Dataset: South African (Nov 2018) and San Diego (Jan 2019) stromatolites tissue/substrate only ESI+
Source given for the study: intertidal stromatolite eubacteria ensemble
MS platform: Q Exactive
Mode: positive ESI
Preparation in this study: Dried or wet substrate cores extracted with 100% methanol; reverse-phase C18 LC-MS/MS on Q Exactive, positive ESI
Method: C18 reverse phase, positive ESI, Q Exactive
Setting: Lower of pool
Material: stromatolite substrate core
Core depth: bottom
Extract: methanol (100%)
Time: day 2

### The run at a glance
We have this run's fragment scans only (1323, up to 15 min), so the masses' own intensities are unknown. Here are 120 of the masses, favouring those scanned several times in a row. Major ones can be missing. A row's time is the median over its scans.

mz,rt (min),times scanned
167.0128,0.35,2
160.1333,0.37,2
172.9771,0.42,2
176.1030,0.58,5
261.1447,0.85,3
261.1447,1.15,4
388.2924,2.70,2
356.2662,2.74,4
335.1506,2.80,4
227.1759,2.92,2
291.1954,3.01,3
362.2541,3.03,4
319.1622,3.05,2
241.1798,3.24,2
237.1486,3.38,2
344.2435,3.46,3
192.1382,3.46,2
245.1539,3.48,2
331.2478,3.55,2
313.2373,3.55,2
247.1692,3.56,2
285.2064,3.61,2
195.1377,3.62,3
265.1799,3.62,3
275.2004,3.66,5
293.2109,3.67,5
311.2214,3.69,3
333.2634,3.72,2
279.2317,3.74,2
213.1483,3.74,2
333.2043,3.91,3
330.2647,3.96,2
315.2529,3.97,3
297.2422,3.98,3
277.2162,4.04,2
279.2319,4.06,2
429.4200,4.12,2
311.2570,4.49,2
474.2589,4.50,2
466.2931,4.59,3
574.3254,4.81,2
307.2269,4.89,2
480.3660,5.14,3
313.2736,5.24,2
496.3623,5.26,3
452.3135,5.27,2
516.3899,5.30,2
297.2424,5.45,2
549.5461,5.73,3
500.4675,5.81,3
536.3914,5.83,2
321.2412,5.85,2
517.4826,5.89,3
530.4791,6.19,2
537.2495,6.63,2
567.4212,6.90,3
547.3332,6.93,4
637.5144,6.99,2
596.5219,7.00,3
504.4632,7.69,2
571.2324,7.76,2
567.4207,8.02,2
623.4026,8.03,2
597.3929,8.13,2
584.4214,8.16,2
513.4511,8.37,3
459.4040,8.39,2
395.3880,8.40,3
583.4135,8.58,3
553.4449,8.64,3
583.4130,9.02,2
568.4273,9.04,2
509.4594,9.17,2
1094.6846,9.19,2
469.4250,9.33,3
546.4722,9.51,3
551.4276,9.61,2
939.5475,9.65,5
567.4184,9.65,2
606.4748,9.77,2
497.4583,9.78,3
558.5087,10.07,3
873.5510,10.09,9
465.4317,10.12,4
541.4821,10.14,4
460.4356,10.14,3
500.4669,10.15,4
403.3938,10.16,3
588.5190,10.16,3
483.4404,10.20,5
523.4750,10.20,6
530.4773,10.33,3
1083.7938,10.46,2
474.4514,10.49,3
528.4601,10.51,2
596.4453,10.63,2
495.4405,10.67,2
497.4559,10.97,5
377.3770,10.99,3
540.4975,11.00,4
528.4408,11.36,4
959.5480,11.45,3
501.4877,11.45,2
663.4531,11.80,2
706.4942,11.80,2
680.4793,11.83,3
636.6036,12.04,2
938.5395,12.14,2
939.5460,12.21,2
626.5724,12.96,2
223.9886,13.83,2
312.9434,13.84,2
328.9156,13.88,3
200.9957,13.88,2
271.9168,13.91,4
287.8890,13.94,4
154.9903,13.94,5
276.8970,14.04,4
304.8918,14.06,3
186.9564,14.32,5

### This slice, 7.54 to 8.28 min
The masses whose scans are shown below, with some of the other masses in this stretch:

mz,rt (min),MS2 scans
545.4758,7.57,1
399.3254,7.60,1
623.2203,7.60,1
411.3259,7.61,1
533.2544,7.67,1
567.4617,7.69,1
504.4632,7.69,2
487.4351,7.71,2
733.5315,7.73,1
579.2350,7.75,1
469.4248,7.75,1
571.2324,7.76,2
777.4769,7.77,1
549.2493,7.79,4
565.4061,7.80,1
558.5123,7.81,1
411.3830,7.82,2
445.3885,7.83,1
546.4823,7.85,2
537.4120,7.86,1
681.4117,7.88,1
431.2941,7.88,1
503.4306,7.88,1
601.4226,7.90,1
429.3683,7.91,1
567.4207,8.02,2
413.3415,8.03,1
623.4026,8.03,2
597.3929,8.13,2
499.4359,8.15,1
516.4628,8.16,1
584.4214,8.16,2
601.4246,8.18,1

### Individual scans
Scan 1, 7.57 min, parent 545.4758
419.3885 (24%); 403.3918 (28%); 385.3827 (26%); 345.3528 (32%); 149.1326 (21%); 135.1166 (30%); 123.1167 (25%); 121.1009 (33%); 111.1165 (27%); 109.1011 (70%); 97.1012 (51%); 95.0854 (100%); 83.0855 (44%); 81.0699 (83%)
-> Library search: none. No confident formula. Low-mass fragments fit 149.1326 C11H17+, 135.1166 C10H15+, 123.1167 C9H15+, 111.1165 C8H15+, 109.1011 C8H13+, 97.1012 C7H13+, 95.0854 C7H11+, 83.0855 C6H11+, 81.0699 C6H9+.

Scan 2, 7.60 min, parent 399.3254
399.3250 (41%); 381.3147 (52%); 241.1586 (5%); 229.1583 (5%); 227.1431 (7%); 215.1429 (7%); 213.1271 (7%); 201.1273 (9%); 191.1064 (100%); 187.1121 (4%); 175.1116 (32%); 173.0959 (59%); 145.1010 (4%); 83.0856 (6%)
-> Likely formula C27H42O2 ([M+H]+, ion C27H43O2+). Estimated probability 0.91.
Possible structures for C27H42O2 [M+H]+ (probability): CC(C)CCCC(C)C1CCC2C3=C(CCC21C)C1(C)CCC(O)CC1=CC3=O (44%) | CC1=C(C=CC2=CCCC3(C)C2CCC3C(C)CCCC(C)C)CC(O)CC1=O (6%) | not listed (50%)
Fragment ions: 83.0856: C6H11+ | 145.1010: C11H13+ | 173.0959: C12H13O+ | 175.1116: C12H15O+ | 187.1121: C13H15O+ | 191.1064: C12H15O2+ | 201.1273: C14H17O+ | 213.1271: C15H17O+ | 215.1429: C15H19O+ | 227.1431: C16H19O+ | 229.1583: C16H21O+ | 241.1586: C17H21O+ | 381.3147: C27H41O+ | 399.3250: C27H43O2+ (precursor)

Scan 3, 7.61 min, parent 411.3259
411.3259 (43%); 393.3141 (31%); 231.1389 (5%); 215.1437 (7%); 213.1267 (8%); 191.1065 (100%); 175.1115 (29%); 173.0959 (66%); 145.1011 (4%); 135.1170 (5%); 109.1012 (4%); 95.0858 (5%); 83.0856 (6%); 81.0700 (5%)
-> Composition C28H43O2+; not identified further. Estimated probability 1.00. Likely class: Steroids and steroid derivatives.
Fragment ions: 81.0700: C6H9+ | 83.0856: C6H11+ | 95.0858: C7H11+ | 109.1012: C8H13+ | 135.1170: C10H15+ | 173.0959: C12H13O+ | 175.1115: C12H15O+ | 191.1065: C12H15O2+ | 213.1267: C15H17O+ | 215.1437: C15H19O+ | 231.1389: C15H19O2+ | 393.3141: C28H41O+ | 411.3259: C28H43O2+ (precursor)

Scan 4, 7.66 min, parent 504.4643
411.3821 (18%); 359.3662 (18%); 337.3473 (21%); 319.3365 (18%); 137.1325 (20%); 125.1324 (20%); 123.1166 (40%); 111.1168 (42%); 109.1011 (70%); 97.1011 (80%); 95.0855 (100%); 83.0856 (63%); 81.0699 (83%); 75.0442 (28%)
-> A weak lead: MG 26:0;O, C29H58O5, [M+NH4]+. Estimated probability 0.52.
Fragment ions: 75.0442: C3H7O2+ | 81.0699: C6H9+ | 83.0856: C6H11+ | 95.0855: C7H11+ | 97.1011: C7H13+ | 109.1011: C8H13+ | 111.1168: C8H15+ | 123.1166: C9H15+ | 125.1324: C9H17+ | 137.1325: C10H17+ | 359.3662: C26H47+ | 411.3821: C26H51O3+

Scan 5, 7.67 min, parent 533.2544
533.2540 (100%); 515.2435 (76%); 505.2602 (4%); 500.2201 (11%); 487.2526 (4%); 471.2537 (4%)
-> Likely formula C33H32N4O3 ([M+H]+, ion C33H33N4O3+). Estimated probability 0.81.
Fragment ions: 471.2537: C32H31N4+ | 500.2201: C32H28N4O2+• | 505.2602: C32H33N4O2+ | 515.2435: C33H31N4O2+ | 533.2540: C33H33N4O3+ (precursor)

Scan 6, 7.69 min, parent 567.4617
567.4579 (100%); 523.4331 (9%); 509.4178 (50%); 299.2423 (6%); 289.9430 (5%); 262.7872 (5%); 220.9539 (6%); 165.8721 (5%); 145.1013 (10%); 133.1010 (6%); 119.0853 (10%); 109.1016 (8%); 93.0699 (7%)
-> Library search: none. No confident formula. Low-mass fragments fit 145.1013 C11H13+, 133.1010 C10H13+, 119.0853 C9H11+, 109.1016 C8H13+, 93.0699 C7H9+.

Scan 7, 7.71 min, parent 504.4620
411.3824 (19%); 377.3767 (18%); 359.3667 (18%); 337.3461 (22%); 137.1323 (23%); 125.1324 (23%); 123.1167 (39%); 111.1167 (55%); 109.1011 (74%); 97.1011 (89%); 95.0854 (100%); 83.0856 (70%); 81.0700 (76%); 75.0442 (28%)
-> A weak lead: MG 26:0;O, C29H58O5, [M+NH4]+. Estimated probability 0.52.
Fragment ions: 75.0442: C3H7O2+ | 81.0700: C6H9+ | 83.0856: C6H11+ | 95.0854: C7H11+ | 97.1011: C7H13+ | 109.1011: C8H13+ | 111.1167: C8H15+ | 123.1167: C9H15+ | 125.1324: C9H17+ | 137.1323: C10H17+ | 359.3667: C26H47+ | 377.3767: C26H49O+ | 411.3824: C26H51O3+

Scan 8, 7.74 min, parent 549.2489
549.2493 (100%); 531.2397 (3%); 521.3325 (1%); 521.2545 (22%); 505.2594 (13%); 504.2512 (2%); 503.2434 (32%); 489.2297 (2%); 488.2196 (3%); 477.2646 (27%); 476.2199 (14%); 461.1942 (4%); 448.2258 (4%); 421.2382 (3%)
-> Tentative composition C33H33N4O4+. Estimated probability 0.58.
Possible structures for C33H32N4O4 [M+H]+ (probability): C=Cc1c(C)c2cc3nc4c5c6[nH]c(cc7nc(cc1[nH]2)C(C)=C7CC)c(C)c6C(=O)OC5(O)C(=O)CCC4C3C (9%) | C=CC1=C(C)c2cc3[nH]c(c4c5[nH]c(cc6nc(cc1n2)C(C)=C6CC)c(C)c5C(=O)OC4=O)C(CCC=O)C3C (in silico) (5%) | not listed (86%)
Fragment ions: 476.2199: C30H28N4O2+• | 477.2646: C31H33N4O+ | 503.2434: C32H31N4O2+ | 505.2594: C32H33N4O2+ | 521.2545: C32H33N4O3+ | 531.2397: C33H31N4O3+ | 549.2493: C33H33N4O4+ (precursor)

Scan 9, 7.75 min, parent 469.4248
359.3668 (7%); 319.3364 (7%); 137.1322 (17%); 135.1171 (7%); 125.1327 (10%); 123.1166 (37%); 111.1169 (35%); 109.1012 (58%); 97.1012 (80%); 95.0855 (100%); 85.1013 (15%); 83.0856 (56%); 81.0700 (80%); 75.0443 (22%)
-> Appears at about the same time as scan 4, and the two masses fit one molecule, C29H58O5, as [M+NH4]+ there and [M+H-H2O]+ here. From this scan alone: Likely the lipid MG 26:1 (C29H56O4, [M+H]+). Estimated probability 0.90.
Fragment ions: 75.0443: C3H7O2+ | 81.0700: C6H9+ | 83.0856: C6H11+ | 85.1013: C6H13+ | 95.0855: C7H11+ | 97.1012: C7H13+ | 109.1012: C8H13+ | 111.1169: C8H15+ | 123.1166: C9H15+ | 125.1327: C9H17+ | 135.1171: C10H15+ | 137.1322: C10H17+ | 319.3364: C23H43+ | 359.3668: C26H47+

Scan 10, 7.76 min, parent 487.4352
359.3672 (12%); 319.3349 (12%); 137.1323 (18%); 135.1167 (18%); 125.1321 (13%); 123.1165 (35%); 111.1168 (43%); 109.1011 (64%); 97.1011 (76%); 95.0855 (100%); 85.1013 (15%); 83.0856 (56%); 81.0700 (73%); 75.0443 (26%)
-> Elutes with scan 4, and together they fit one molecule, C29H58O5, as [M+NH4]+ there and [M+H]+ here. So this ion is probably C29H59O5+.
Fragment ions: 75.0443: C3H7O2+ | 81.0700: C6H9+ | 83.0856: C6H11+ | 85.1013: C6H13+ | 95.0855: C7H11+ | 97.1011: C7H13+ | 109.1011: C8H13+ | 111.1168: C8H15+ | 123.1165: C9H15+ | 125.1321: C9H17+ | 135.1167: C10H15+ | 137.1323: C10H17+ | 359.3672: C26H47+

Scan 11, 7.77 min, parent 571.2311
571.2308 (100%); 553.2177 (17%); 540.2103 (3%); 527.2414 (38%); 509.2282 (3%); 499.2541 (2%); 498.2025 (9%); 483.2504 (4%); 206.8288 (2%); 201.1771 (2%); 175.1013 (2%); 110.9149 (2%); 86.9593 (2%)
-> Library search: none. Tentative formulas, best first: C27H40O11P+ 0.49; C32H36NaO8+ 0.41. Mass differences fit CO2 to 527.2414.

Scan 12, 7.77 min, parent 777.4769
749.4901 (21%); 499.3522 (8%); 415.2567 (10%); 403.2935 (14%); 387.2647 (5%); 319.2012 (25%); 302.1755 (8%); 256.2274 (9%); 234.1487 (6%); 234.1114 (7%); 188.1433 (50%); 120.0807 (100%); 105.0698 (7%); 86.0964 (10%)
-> Likely formula C44H64N4O8 ([M+H]+, ion C44H65N4O8+). Estimated probability 0.81. Likely class: Peptidomimetics.
Fragment ions: 86.0964: C5H12N+ | 105.0698: C8H9+ | 120.0807: C8H10N+ | 188.1433: C13H18N+ | 234.1487: C14H20NO2+ | 256.2274: C15H30NO2+ | 302.1755: C18H24NO3+ | 319.2012: C18H27N2O3+ | 387.2647: C23H35N2O3+ | 499.3522: C30H47N2O4+

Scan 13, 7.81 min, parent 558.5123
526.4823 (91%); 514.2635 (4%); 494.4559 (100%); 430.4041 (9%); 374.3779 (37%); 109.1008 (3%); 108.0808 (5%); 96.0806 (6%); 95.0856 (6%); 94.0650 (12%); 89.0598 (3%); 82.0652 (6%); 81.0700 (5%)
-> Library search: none. No confident formula. Low-mass fragments fit 108.0808 C7H10N+, 96.0806 C6H10N+, 95.0856 C7H11+, 94.0650 C6H8N+, 82.0652 C5H8N+, 81.0700 C6H9+.

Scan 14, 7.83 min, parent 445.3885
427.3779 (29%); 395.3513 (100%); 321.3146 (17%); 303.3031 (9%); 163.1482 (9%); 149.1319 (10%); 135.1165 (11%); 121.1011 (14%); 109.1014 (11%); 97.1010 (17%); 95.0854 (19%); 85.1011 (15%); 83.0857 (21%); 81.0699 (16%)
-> Tentative composition C26H53O5+. Estimated probability 0.81.
Fragment ions: 81.0699: C6H9+ | 83.0857: C6H11+ | 85.1011: C6H13+ | 95.0854: C7H11+ | 97.1010: C7H13+ | 109.1014: C8H13+ | 135.1165: C10H15+ | 149.1319: C11H17+ | 163.1482: C12H19+ | 395.3513: C25H47O3+ | 427.3779: C26H51O4+

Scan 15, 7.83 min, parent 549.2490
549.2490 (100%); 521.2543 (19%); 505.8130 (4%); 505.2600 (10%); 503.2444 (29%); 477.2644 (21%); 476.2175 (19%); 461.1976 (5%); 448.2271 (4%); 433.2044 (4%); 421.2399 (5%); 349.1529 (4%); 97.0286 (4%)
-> Tentative composition C33H33N4O4+. Estimated probability 0.58.
Possible structures for C33H32N4O4 [M+H]+ (probability): C=Cc1c(C)c2cc3nc4c5c6[nH]c(cc7nc(cc1[nH]2)C(C)=C7CC)c(C)c6C(=O)OC5(O)C(=O)CCC4C3C (9%) | C=CC1=C(C)c2cc3[nH]c(c4c5[nH]c(cc6nc(cc1n2)C(C)=C6CC)c(C)c5C(=O)OC4=O)C(CCC=O)C3C (in silico) (5%) | not listed (86%)
Fragment ions: 97.0286: C5H5O2+ | 433.2044: C30H27NO2+• | 448.2271: C31H30NO2+ | 461.1976: C29H25N4O2+ | 477.2644: C31H33N4O+ | 503.2444: C32H31N4O2+ | 505.2600: C32H33N4O2+ | 521.2543: C32H33N4O3+ | 549.2490: C33H33N4O4+ (precursor)

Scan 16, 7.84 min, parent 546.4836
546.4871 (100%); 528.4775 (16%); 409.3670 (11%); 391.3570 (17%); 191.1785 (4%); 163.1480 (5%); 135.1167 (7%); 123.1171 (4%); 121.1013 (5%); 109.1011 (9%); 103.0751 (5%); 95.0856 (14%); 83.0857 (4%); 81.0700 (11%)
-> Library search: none. No confident formula. Low-mass fragments fit 163.1480 C12H19+, 135.1167 C10H15+, 123.1171 C9H15+, 109.1011 C8H13+, 103.0751 C5H11O2+, 95.0856 C7H11+, 83.0857 C6H11+, 81.0700 C6H9+.

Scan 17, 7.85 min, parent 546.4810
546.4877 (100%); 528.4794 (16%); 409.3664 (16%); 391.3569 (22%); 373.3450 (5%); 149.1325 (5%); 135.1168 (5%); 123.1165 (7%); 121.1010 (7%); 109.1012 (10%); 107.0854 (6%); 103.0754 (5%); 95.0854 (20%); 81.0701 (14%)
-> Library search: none. No confident formula. Low-mass fragments fit 149.1325 C11H17+, 135.1168 C10H15+, 123.1165 C9H15+, 109.1012 C8H13+, 107.0854 C8H11+, 103.0754 C5H11O2+, 95.0854 C7H11+, 81.0701 C6H9+.

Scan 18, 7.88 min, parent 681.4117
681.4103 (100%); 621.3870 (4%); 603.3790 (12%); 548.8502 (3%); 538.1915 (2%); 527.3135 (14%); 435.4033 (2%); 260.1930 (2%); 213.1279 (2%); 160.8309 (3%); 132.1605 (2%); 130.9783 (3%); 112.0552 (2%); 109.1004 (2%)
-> Likely Fucoxanthin, CC(=O)OC1CC(C)(C)C(=C=CC(C)=CC=CC(C)=CC=CC=C(C)C=CC=C(C)C(=O)CC23OC2(C)CC(O)CC3(C)C)C(C)(O)C1 or a close isomer (C42H58O6, [M+Na]+). Estimated probability 0.80. Likely class: Prenol lipids. This scan alone may not settle the call.
Possible structures for C42H58O6 [M+Na]+ (probability): Fucoxanthin, CC(=O)OC1CC(C)(C)C(=C=CC(C)=CC=CC(C)=CC=CC=C(C)C=CC=C(C)C(=O)CC23OC2(C)CC(O)CC3(C)C)C(C)(O)C1 (43%) | CC(=O)OC1CC(C)(C)C(=CCC(C)=CC=CC(C)=CC=CC=C(C)C=CC=C(C)C(=O)CC23OC2(C)CC(O)CC32CC2)C(C)(O)C1 (5%) | CC(=O)OC1CC(C)(C)C(=CCC(C)=CC=CC(C)=CC=CC=C(C)C=CC=C(C)C(=O)CC23OC2(C)CC(O)C2CC23C)C(C)(O)C1 (5%) | CC(=O)OC1CC(O)C(=C=C(C)C(C)=CC=CC(C)=CC=CC=C(C)C=CC=C(C)C(=O)CC23OC2(C)CC(O)CC3(C)C)C(C)(C)C1 (4%) | CC(=O)OC1CC(C)(C)C2(C=CC(C)=CC=CC(C)=CC=CC=C(C)C=CC=C(C)C(=O)CC34OC3(C)CC(O)CC4(C)C)OC2(C)C1 (4%) | not listed (39%)
Fragment ions: 109.1004: C8H13+ | 213.1279: C15H17O+ | 603.3790: C40H52NaO3+ | 681.4103: C42H58NaO6+ (precursor)

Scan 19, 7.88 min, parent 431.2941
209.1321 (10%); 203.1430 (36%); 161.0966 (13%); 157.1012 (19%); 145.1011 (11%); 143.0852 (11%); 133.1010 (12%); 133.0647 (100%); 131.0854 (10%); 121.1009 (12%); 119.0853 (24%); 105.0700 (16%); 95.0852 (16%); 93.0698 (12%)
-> Likely formula C30H38O2 ([M+H]+, ion C30H39O2+). Estimated probability 0.79.
Possible structures for C30H38O2 [M+H]+ (probability): CC(C=O)=CC=CC(C)=CC=CC=C(C)C=CC=C(C)C=CC1=C(C)C(=O)CCC1(C)C (in silico) (14%) | not listed (86%)
Fragment ions: 93.0698: C7H9+ | 95.0852: C7H11+ | 105.0700: C8H9+ | 119.0853: C9H11+ | 131.0854: C10H11+ | 133.0647: C9H9O+ | 133.1010: C10H13+ | 143.0852: C11H11+ | 145.1011: C11H13+ | 157.1012: C12H13+ | 161.0966: C11H13O+ | 203.1430: C14H19O+ | 209.1321: C16H17+

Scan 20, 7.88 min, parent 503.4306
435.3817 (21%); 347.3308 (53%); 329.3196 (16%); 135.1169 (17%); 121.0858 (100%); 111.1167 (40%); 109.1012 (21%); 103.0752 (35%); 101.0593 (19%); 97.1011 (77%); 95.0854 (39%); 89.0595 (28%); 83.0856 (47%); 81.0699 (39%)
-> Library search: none. Tentative formulas, best first: C29H59O6+ 0.75. Top candidate: [M+H]+ of C29H58O6. Under C29H59O6+: fragments: 435.3817 C28H51O3+, 135.1169 C10H15+, 111.1167 C8H15+, 109.1012 C8H13+, 103.0752 C5H11O2+, 101.0593 C5H9O2+, 97.1011 C7H13+, 95.0854 C7H11+, 83.0856 C6H11+, 81.0699 C6H9+.

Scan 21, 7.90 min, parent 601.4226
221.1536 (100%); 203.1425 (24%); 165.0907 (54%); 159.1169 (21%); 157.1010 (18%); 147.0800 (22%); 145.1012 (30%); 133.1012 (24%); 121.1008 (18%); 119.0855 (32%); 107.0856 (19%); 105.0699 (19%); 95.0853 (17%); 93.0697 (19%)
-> Composition C40H57O4+; not identified further. Estimated probability 1.00. Likely class: Prenol lipids.
Fragment ions: 93.0697: C7H9+ | 95.0853: C7H11+ | 105.0699: C8H9+ | 107.0856: C8H11+ | 119.0855: C9H11+ | 133.1012: C10H13+ | 145.1012: C11H13+ | 147.0800: C10H11O+ | 157.1010: C12H13+ | 159.1169: C12H15+ | 165.0907: C10H13O2+ | 203.1425: C14H19O+ | 221.1536: C14H21O2+

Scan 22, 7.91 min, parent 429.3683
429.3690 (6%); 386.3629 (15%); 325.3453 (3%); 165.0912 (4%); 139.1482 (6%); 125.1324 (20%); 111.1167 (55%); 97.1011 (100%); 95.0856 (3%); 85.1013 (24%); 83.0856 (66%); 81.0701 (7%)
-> Likely formula C24H48N2O4 ([M+H]+, ion C24H49N2O4+). Estimated probability 0.94.
Possible structures for C24H48N2O4 [M+H]+ (probability): NC(=O)OCCCCCCCCCCCCCCCCCCCCCCOC(N)=O (in silico) (13%) | not listed (87%)
Fragment ions: 81.0701: C6H9+ | 83.0856: C6H11+ | 85.1013: C6H13+ | 97.1011: C7H13+ | 111.1167: C8H15+ | 125.1324: C9H17+ | 139.1482: C10H19+ | 165.0912: C10H13O2+ | 386.3629: C23H48NO3+ | 429.3690: C24H49N2O4+ (precursor)

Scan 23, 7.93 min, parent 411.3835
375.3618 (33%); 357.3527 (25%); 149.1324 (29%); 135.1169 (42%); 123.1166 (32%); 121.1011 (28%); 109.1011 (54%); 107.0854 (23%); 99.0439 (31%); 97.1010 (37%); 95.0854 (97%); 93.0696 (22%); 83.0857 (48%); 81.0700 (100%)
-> Composition C26H51O3+; not identified further. Estimated probability 0.99.
Fragment ions: 81.0700: C6H9+ | 83.0857: C6H11+ | 93.0696: C7H9+ | 95.0854: C7H11+ | 97.1010: C7H13+ | 99.0439: C5H7O2+ | 107.0854: C8H11+ | 109.1011: C8H13+ | 123.1166: C9H15+ | 135.1169: C10H15+ | 149.1324: C11H17+ | 357.3527: C26H45+ | 375.3618: C26H47O+

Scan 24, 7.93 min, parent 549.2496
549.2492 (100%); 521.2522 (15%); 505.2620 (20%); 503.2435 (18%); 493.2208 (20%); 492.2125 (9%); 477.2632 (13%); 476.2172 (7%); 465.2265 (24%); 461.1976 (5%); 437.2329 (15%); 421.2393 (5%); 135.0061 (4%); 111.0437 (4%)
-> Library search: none. No confident formula. Mass differences fit CH2O2 to 503.2435. Low-mass fragments fit 111.0437 C6H7O2+.

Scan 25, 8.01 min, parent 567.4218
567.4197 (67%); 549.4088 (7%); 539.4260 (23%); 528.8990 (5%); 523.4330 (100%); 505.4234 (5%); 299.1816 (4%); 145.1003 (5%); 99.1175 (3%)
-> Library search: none. Tentative formulas, best first: C28H59N2O9+ 0.37. Mass differences fit CO to 539.4260, CO2 to 523.4330.

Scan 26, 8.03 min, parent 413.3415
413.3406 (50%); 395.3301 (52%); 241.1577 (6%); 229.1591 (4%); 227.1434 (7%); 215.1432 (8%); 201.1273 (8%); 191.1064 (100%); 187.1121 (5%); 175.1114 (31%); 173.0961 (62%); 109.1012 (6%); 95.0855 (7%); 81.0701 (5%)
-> Likely formula C28H44O2 ([M+H]+, ion C28H45O2+). Estimated probability 0.96. Likely class: Steroids and steroid derivatives.
Possible structures for C28H44O2 [M+H]+ (probability): CC(C)C(C)CCC(C)C1CCC2C3=C(CCC21C)C1(C)CCC(O)CC1=CC3=O (in silico) (20%) | not listed (80%)
Fragment ions: 81.0701: C6H9+ | 95.0855: C7H11+ | 109.1012: C8H13+ | 173.0961: C12H13O+ | 175.1114: C12H15O+ | 187.1121: C13H15O+ | 191.1064: C12H15O2+ | 201.1273: C14H17O+ | 215.1432: C15H19O+ | 227.1434: C16H19O+ | 229.1591: C16H21O+ | 241.1577: C17H21O+ | 395.3301: C28H43O+ | 413.3406: C28H45O2+ (precursor)

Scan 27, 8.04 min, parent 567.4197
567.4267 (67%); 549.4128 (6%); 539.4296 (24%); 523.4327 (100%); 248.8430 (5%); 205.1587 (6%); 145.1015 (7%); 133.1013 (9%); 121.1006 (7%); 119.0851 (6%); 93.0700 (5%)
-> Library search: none. No confident formula. Low-mass fragments fit 145.1015 C11H13+, 133.1013 C10H13+, 119.0851 C9H11+.

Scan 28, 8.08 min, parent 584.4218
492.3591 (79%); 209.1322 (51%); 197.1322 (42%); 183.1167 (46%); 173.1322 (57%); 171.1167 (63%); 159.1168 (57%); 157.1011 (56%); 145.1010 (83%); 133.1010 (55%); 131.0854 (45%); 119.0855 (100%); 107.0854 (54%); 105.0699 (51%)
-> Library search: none. Tentative formulas, best first: C36H59NO3P+ 0.09. Low-mass fragments fit 173.1322 C13H17+, 171.1167 C13H15+, 159.1168 C12H15+, 157.1011 C12H13+, 145.1010 C11H13+, 133.1010 C10H13+, 131.0854 C10H11+, 119.0855 C9H11+, 107.0854 C8H11+, 105.0699 C8H9+.

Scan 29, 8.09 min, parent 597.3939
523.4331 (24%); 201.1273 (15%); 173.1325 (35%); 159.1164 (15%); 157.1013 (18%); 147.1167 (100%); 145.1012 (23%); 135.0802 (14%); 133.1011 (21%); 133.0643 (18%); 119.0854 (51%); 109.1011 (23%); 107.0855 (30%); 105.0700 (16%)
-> Composition C40H53O4+; not identified further. Estimated probability 1.00. Likely class: Prenol lipids.
Fragment ions: 105.0700: C8H9+ | 107.0855: C8H11+ | 109.1011: C8H13+ | 119.0854: C9H11+ | 133.0643: C9H9O+ | 133.1011: C10H13+ | 135.0802: C9H11O+ | 145.1012: C11H13+ | 147.1167: C11H15+ | 157.1013: C12H13+ | 159.1164: C12H15+ | 173.1325: C13H17+ | 201.1273: C14H17O+

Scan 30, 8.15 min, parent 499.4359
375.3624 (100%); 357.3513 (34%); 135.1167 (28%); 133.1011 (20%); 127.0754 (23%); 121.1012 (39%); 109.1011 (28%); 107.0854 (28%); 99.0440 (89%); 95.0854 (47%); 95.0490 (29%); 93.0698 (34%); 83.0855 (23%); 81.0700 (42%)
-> Composition C30H59O5+; not identified further. This ion alone may not settle the call. Estimated probability 0.95.
Fragment ions: 81.0700: C6H9+ | 83.0855: C6H11+ | 93.0698: C7H9+ | 95.0490: C6H7O+ | 95.0854: C7H11+ | 99.0440: C5H7O2+ | 107.0854: C8H11+ | 109.1011: C8H13+ | 127.0754: C7H11O2+ | 133.1011: C10H13+ | 135.1167: C10H15+

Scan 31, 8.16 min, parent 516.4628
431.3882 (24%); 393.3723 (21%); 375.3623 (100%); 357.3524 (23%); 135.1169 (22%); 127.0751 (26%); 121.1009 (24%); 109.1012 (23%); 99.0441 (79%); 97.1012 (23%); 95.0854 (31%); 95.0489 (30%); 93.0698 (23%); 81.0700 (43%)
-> Likely formula C30H58O5 ([M+NH4]+, ion C30H62NO5+). Estimated probability 0.96.
Fragment ions: 81.0700: C6H9+ | 93.0698: C7H9+ | 95.0489: C6H7O+ | 95.0854: C7H11+ | 97.1012: C7H13+ | 99.0441: C5H7O2+ | 109.1012: C8H13+ | 127.0751: C7H11O2+ | 135.1169: C10H15+ | 431.3882: C29H51O2+

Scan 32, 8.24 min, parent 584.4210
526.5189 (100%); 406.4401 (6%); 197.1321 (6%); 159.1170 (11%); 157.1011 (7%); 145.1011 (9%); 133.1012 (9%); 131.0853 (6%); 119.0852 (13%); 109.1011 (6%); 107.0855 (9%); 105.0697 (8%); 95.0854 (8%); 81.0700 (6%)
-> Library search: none. No confident formula. Low-mass fragments fit 159.1170 C12H15+, 157.1011 C12H13+, 145.1011 C11H13+, 133.1012 C10H13+, 131.0853 C10H11+, 119.0852 C9H11+, 109.1011 C8H13+, 107.0855 C8H11+, 105.0697 C8H9+, 95.0854 C7H11+, 81.0700 C6H9+.

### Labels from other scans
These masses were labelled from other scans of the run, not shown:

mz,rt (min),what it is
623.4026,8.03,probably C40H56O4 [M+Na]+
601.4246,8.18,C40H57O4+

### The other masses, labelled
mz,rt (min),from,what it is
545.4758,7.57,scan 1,unlabelled
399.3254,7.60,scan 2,probably C27H42O2 [M+H]+
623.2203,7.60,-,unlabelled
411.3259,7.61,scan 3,C28H43O2+
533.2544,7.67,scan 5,probably C33H32N4O3 [M+H]+
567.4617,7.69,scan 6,unlabelled
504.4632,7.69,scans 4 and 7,"tentatively MG 26:0;O, C29H58O5 [M+NH4]+"
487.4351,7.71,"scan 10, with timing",probably [M+H]+ of the molecule that gives 504.4632 (tentatively MG 26:0;O)
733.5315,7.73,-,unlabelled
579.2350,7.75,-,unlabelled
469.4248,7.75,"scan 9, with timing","likely MG 26:1, C29H56O4 [M+H]+, though it may just be [M+H-H2O]+ of the molecule that gives 504.4632 (tentatively MG 26:0;O)"
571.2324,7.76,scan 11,unlabelled
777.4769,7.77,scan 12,probably C44H64N4O8 [M+H]+
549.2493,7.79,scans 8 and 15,tentatively C33H33N4O4+
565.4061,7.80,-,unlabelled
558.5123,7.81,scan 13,unlabelled
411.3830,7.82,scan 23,C26H51O3+
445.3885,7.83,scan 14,tentatively C26H53O5+
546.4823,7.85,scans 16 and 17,unlabelled
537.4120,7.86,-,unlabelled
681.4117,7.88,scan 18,"likely Fucoxanthin or an isomer, C42H58O6 [M+Na]+"
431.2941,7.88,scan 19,probably C30H38O2 [M+H]+
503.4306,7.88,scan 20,unlabelled
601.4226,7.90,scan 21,C40H57O4+
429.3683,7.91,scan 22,probably C24H48N2O4 [M+H]+
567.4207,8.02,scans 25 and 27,unlabelled
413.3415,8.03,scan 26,probably C28H44O2 [M+H]+
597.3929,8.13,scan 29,C40H53O4+
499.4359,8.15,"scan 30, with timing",probably [M+H]+ of the molecule that gives 516.4628 (C30H58O5)
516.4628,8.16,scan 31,probably C30H58O5 [M+NH4]+
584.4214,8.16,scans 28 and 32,unlabelled

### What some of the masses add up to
- At 7.69 min, 2 masses probably come from one molecule, tentatively MG 26:0;O (C29H58O5): 504.4632 [M+NH4]+ and 487.4351 [M+H]+.
- At 8.16 min, 2 masses probably come from one molecule, C30H58O5: 516.4628 [M+NH4]+ and 499.4359 [M+H]+.